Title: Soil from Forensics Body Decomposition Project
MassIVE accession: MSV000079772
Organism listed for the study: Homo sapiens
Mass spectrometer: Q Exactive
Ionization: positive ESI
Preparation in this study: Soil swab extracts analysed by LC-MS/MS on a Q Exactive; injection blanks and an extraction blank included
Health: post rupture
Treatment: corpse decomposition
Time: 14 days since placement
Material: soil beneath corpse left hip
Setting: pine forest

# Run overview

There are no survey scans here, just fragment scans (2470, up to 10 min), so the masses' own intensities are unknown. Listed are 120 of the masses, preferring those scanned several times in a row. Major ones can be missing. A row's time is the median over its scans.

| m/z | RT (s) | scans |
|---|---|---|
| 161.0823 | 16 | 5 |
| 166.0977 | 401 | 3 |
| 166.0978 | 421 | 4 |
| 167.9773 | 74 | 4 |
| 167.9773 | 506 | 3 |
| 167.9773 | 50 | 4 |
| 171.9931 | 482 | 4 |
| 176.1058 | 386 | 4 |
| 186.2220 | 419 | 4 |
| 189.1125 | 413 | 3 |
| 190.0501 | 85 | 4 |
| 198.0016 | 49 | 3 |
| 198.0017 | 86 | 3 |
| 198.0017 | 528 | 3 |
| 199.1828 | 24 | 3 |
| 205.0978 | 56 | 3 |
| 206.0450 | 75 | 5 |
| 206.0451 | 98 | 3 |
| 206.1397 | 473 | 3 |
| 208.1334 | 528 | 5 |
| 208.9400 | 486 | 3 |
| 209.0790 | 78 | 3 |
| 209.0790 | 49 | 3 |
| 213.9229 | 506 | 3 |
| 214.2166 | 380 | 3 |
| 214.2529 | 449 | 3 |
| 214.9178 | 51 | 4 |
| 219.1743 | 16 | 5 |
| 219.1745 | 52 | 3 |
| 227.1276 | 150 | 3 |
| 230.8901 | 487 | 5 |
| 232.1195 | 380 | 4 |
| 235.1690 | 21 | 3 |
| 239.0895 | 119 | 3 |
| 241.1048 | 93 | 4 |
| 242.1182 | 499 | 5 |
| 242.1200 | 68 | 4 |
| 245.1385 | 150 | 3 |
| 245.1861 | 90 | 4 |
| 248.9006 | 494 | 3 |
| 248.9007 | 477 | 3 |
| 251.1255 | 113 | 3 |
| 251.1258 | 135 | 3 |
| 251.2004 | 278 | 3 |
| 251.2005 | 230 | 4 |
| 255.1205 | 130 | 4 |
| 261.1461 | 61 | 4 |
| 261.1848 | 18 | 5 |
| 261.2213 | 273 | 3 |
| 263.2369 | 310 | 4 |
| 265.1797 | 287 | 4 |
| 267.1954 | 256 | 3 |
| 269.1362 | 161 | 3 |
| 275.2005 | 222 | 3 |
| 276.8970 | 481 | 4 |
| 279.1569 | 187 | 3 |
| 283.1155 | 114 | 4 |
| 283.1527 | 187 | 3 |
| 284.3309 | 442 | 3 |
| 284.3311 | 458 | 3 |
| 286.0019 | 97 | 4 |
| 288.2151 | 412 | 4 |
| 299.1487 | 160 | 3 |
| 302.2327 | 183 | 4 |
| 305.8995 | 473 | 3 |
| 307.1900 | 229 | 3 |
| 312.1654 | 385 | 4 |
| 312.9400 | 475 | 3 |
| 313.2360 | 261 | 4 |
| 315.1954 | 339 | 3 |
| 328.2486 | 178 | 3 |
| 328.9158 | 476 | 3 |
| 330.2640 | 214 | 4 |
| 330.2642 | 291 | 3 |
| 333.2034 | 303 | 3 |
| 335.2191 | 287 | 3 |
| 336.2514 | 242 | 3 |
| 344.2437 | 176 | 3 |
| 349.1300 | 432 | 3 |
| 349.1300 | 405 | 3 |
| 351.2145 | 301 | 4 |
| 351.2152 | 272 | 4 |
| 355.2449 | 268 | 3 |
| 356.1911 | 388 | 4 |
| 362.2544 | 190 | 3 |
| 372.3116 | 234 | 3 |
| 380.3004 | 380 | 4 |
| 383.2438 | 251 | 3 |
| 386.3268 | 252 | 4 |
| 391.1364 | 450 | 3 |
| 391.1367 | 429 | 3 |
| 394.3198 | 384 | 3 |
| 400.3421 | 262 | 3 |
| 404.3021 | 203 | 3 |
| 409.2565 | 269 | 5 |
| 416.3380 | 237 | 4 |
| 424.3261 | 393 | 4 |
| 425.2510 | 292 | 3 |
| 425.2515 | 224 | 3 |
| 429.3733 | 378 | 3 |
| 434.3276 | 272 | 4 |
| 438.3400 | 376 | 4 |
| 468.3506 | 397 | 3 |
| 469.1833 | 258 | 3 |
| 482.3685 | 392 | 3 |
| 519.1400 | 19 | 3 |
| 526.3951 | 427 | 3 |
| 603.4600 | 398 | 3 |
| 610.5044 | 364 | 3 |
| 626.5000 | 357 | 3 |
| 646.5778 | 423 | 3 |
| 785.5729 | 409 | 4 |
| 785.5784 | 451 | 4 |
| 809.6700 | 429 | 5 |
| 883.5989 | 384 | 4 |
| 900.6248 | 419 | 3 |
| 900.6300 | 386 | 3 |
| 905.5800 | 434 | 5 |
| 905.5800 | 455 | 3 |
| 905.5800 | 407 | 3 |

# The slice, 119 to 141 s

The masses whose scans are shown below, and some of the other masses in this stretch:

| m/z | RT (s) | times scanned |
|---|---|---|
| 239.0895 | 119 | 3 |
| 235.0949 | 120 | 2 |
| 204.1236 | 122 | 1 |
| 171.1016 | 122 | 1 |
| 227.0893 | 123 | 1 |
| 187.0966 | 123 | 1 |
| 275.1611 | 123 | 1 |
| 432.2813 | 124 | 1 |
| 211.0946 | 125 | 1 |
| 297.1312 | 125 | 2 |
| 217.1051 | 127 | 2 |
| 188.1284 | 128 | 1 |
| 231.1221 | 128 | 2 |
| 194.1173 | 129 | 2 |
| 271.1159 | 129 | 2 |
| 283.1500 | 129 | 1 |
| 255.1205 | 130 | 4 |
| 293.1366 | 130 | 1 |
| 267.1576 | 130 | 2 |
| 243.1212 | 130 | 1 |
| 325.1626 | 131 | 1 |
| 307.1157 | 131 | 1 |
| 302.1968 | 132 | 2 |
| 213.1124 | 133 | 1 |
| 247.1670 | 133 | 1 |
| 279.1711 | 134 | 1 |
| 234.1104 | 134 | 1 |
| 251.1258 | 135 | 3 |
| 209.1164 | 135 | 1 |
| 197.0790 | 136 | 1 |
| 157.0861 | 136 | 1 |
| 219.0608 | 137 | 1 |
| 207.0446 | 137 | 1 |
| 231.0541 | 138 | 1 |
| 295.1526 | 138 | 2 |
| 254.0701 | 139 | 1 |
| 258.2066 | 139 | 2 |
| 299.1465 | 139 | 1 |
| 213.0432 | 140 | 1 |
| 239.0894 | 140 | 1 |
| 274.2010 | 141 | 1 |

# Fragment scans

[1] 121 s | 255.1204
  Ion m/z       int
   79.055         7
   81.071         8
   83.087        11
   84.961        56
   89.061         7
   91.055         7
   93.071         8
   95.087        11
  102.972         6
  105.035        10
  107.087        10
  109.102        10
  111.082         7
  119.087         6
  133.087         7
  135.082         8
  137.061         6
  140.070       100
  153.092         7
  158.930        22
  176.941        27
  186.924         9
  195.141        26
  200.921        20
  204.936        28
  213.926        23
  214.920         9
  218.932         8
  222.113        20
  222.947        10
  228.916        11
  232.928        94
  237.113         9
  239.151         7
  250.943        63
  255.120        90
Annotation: Tentative composition C11H20NaO5+. This spectrum alone may not be enough to confirm it. Much of the strong signal is not assigned to this ion.

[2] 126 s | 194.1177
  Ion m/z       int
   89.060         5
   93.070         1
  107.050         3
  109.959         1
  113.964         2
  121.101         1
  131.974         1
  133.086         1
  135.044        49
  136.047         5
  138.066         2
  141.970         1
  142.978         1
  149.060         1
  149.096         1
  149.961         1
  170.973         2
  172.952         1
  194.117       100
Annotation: Composition C11H16NO2+; not identified further.
Assigned peaks: 194.117 precursor; 135.044 C8H7O2+ loss of C3H9N; 107.050 C7H7O+ loss of C4H9NO

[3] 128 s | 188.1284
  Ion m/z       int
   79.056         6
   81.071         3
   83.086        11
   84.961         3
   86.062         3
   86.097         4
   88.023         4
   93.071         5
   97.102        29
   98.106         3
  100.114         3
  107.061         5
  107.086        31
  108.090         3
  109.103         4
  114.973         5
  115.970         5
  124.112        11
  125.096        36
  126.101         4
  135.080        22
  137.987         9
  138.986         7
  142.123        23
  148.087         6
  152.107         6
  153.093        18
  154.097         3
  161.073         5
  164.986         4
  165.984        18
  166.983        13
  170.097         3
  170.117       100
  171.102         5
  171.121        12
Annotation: Tentatively 9-amino-9-oxononanoic acid, NC(=O)CCCCCCCC(=O)O (C9H17NO3, [M+H]+).
Ranked candidates for C9H17NO3 [M+H]+: 9-amino-9-oxononanoic acid, NC(=O)CCCCCCCC(=O)O: 0.50; 8-amino-7-oxononanoic acid, CC(N)C(=O)CCCCCC(=O)O: 0.07; 8-amino-2-methyl-8-oxooctanoic acid, CC(CCCCCC(N)=O)C(=O)O: 0.05; something else: 0.38
Assigned peaks: 171.102 C9H15O3+ loss of NH3; 170.117 C9H16NO2+ loss of H2O; 152.107 C9H14NO+ loss of 2 H2O; 142.123 C8H16NO+ loss of CH2O2; 135.080 C9H11O+ loss of 2 H2O + NH3; 125.096 C8H13O+ loss of CH5NO2; 124.112 C8H14N+ loss of CH2O2 + H2O; 107.086 C8H11+; 97.102 C7H13+ loss of C2H5NO3; 93.071 C7H9+; 86.097 C5H12N+; 83.086 C6H11+

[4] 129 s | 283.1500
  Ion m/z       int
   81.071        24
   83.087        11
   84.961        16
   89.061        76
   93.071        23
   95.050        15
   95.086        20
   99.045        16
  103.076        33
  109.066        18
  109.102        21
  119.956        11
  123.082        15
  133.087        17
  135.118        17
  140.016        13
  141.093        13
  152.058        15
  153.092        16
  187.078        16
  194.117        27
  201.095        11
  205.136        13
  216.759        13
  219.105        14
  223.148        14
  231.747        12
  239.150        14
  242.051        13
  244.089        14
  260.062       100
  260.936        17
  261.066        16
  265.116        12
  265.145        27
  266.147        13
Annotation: Fragments with one fitting formula: 153.092 C9H13O2+, 109.102 C8H13+, 103.076 C5H11O2+, 99.045 C5H7O2+, 95.086 C7H11+, 95.050 C6H7O+, 93.071 C7H9+, 83.087 C6H11+, 81.071 C6H9+.

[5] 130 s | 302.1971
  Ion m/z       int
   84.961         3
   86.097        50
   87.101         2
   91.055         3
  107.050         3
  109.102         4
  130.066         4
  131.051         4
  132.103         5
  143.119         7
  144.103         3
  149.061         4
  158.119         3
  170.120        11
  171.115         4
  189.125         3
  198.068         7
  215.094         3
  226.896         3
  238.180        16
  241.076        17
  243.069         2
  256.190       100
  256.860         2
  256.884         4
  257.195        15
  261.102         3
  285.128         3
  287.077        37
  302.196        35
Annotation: Likely formula C15H27NO5 ([M+H]+, ion C15H28NO5+). This scan alone may not settle the call.
Ranked candidates for C15H27NO5 [M+H]+: CC(C)C(NC(=O)CCCCCCCCC(=O)O)C(=O)O (in silico): 0.11; O=C(O)CCCCCCCCCC(=O)NCCCC(=O)O (in silico): 0.03; something else: 0.86
Assigned peaks: 302.196 precursor; 256.190 C14H26NO3+ loss of CH2O2; 238.180 C14H24NO2+ loss of CH2O2 + H2O; 132.103 C6H14NO2+; 130.066 C9H8N+; 86.097 C5H12N+

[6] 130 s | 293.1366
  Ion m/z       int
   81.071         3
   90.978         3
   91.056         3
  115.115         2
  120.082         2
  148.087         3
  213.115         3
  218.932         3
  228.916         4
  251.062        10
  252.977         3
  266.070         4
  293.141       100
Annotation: Fragments with one fitting formula: 120.082 C8H10N+, 81.071 C6H9+.

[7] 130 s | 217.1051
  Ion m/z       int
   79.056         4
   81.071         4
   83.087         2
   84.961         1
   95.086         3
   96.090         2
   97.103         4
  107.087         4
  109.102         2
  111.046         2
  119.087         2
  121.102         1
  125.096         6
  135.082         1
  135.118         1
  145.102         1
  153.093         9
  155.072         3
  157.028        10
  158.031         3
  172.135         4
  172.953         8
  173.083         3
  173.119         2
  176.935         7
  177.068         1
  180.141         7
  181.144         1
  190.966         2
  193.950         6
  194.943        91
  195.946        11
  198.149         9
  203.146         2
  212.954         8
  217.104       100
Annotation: Reads as inorganic or metal-containing ion.

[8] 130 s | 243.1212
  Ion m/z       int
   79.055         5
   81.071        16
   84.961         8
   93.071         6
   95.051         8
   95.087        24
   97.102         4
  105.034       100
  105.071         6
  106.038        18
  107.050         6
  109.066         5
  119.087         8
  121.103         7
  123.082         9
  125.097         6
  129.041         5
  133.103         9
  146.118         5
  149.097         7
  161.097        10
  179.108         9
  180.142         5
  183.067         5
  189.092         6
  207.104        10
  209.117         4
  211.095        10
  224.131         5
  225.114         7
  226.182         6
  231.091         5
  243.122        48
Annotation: Mass differences fit CH4O to 211.095. Ranked ion formulas (unconfirmed): C12H19O5+ 0.55. The first would be C12H18O5 as [M+H]+. Under C12H19O5+: peaks explained: 225.114 C12H17O4+, 211.095 C11H15O4+, 189.092 C12H13O2+, 161.097 C11H13O+, 149.097 C10H13O+, 125.097 C8H13O+, 119.087 C9H11+, 109.066 C7H9O+, 107.050 C7H7O+, 105.034 C7H5O+, 97.102 C7H13+, 93.071 C7H9+, 81.071 C6H9+, 79.055 C6H7+.

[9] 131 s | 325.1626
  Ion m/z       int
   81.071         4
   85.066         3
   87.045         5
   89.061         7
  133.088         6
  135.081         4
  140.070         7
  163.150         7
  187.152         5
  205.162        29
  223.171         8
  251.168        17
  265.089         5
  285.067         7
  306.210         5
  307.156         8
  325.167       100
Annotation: Fragments with one fitting formula: 135.081 C9H11O+, 87.045 C4H7O2+.

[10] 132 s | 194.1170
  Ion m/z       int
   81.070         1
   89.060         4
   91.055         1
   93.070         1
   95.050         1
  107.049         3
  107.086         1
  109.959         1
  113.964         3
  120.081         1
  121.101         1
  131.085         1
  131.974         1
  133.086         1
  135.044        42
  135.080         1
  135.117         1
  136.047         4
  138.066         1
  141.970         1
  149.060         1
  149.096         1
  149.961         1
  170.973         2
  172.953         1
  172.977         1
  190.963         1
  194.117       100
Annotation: Composition C11H16NO2+; not identified further.
Assigned peaks: 194.117 precursor; 135.044 C8H7O2+ loss of C3H9N; 107.049 C7H7O+ loss of C4H9NO

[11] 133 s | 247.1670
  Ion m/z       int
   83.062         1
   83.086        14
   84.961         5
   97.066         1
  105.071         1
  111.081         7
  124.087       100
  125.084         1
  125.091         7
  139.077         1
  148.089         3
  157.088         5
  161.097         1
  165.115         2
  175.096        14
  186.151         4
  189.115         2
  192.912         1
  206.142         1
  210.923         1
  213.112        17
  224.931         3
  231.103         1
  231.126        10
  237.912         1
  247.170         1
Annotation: Tentative composition C12H19N6+. This spectrum alone may not be enough to confirm it.
Assigned peaks: 247.170 precursor; 124.087 C6H10N3+; 83.086 C6H11+

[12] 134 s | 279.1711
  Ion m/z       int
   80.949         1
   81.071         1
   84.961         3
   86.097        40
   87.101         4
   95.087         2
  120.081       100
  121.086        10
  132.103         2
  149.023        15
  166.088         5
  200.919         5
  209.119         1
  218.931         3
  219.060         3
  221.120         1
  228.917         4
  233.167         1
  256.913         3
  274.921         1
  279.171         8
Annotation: [M+H]+ of C15H22N2O3; a weak lead is H-Leu-Phe-OH, CC(C)CC(N)C(=O)NC(Cc1ccccc1)C(=O)O or something close to it. Class: Carboxylic acids and derivatives.
Assigned peaks: 279.171 precursor; 149.023 C8H5O3+; 120.081 C8H10N+; 86.097 C5H12N+

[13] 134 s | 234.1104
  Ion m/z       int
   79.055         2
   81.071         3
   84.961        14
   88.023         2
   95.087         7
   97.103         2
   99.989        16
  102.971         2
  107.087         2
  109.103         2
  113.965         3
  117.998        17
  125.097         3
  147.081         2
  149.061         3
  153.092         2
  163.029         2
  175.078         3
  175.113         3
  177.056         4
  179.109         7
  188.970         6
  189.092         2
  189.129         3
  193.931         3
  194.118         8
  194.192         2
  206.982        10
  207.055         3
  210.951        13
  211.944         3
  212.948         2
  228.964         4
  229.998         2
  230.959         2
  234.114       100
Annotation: Fragments with one fitting formula: 107.087 C8H11+, 81.071 C6H9+, 79.055 C6H7+.

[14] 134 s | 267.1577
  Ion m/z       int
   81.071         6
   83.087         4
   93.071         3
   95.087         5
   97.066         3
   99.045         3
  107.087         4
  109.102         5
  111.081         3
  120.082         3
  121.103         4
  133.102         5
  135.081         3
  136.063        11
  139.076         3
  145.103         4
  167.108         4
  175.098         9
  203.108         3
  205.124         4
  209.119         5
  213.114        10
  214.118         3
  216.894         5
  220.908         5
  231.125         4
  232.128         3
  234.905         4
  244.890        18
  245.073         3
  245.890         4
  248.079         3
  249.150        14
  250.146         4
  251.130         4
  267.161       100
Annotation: Fragments with one fitting formula: 111.081 C7H11O+, 99.045 C5H7O2+, 95.087 C7H11+.

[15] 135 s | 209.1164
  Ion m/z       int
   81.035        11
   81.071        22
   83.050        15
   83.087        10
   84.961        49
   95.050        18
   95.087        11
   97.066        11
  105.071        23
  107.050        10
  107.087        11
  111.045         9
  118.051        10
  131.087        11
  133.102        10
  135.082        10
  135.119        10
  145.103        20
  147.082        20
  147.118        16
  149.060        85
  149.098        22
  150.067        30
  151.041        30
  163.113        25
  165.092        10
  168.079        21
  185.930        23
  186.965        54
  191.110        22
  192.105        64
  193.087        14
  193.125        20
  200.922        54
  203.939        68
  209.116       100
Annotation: Composition C10H18NaO3+; not identified further. Much of the strong signal is not assigned to this ion.

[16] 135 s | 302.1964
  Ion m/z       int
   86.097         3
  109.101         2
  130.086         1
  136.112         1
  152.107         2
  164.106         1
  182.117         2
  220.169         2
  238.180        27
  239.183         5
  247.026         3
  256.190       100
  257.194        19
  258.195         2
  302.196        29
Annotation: Likely formula C15H27NO5 ([M+H]+, ion C15H28NO5+).
Assigned peaks: 302.196 precursor; 256.190 C14H26NO3+ loss of CH2O2; 238.180 C14H24NO2+ loss of CH2O2 + H2O

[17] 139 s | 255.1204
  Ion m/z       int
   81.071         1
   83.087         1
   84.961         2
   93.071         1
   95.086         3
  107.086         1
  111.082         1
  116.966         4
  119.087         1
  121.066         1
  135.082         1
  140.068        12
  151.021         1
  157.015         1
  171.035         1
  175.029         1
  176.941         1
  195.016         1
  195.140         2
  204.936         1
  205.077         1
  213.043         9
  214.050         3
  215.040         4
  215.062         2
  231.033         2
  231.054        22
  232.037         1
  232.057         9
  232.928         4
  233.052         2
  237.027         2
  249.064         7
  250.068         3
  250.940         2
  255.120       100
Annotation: Tentative composition C11H20NaO5+. This spectrum alone may not be enough to confirm it.

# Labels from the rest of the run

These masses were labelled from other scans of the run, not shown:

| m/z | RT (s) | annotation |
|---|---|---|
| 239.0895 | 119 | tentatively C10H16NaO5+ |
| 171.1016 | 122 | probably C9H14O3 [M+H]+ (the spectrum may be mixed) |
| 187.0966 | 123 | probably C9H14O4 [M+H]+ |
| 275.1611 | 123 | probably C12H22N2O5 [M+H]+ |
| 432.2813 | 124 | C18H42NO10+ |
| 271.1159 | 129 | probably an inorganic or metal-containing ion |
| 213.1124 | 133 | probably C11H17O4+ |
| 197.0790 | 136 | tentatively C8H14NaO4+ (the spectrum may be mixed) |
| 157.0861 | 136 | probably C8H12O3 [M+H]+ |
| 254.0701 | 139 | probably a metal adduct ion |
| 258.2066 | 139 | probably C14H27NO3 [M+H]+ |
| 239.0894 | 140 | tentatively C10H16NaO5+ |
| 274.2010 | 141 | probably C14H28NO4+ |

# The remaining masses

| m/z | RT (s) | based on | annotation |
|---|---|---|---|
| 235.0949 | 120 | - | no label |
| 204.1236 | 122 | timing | probably [M+NH4]+ of the molecule that gives 187.0966 (C9H14O4) |
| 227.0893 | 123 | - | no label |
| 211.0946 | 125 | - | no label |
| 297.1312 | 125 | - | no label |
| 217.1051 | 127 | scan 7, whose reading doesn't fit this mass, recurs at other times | no label (perhaps background, or a peak's tail) |
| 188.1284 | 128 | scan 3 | tentatively 9-amino-9-oxononanoic acid, C9H17NO3 [M+H]+ |
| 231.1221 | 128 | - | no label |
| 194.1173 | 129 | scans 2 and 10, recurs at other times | C11H16NO2+ (perhaps background, or a peak's tail) |
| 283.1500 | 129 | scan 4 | no label |
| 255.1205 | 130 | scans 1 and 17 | tentatively C11H20NaO5+ (the spectrum may be mixed) |
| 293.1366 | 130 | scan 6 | no label |
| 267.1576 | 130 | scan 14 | no label |
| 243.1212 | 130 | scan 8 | no label |
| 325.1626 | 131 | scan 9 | no label |
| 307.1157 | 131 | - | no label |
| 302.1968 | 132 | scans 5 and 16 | probably C15H27NO5 [M+H]+ |
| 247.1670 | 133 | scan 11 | tentatively C12H19N6+ |
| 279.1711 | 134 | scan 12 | tentatively H-Leu-Phe-OH or an isomer, C15H22N2O3 [M+H]+ |
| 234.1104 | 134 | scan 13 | no label |
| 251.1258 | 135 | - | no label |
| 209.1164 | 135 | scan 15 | probably C10H18NaO3+ (the spectrum may be mixed) |
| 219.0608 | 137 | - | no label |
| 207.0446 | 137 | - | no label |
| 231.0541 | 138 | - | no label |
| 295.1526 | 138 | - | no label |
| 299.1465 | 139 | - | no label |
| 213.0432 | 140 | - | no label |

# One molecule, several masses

- At 123 s, 2 masses probably come from one molecule, C9H14O4: 187.0966 [M+H]+ and 204.1236 [M+NH4]+.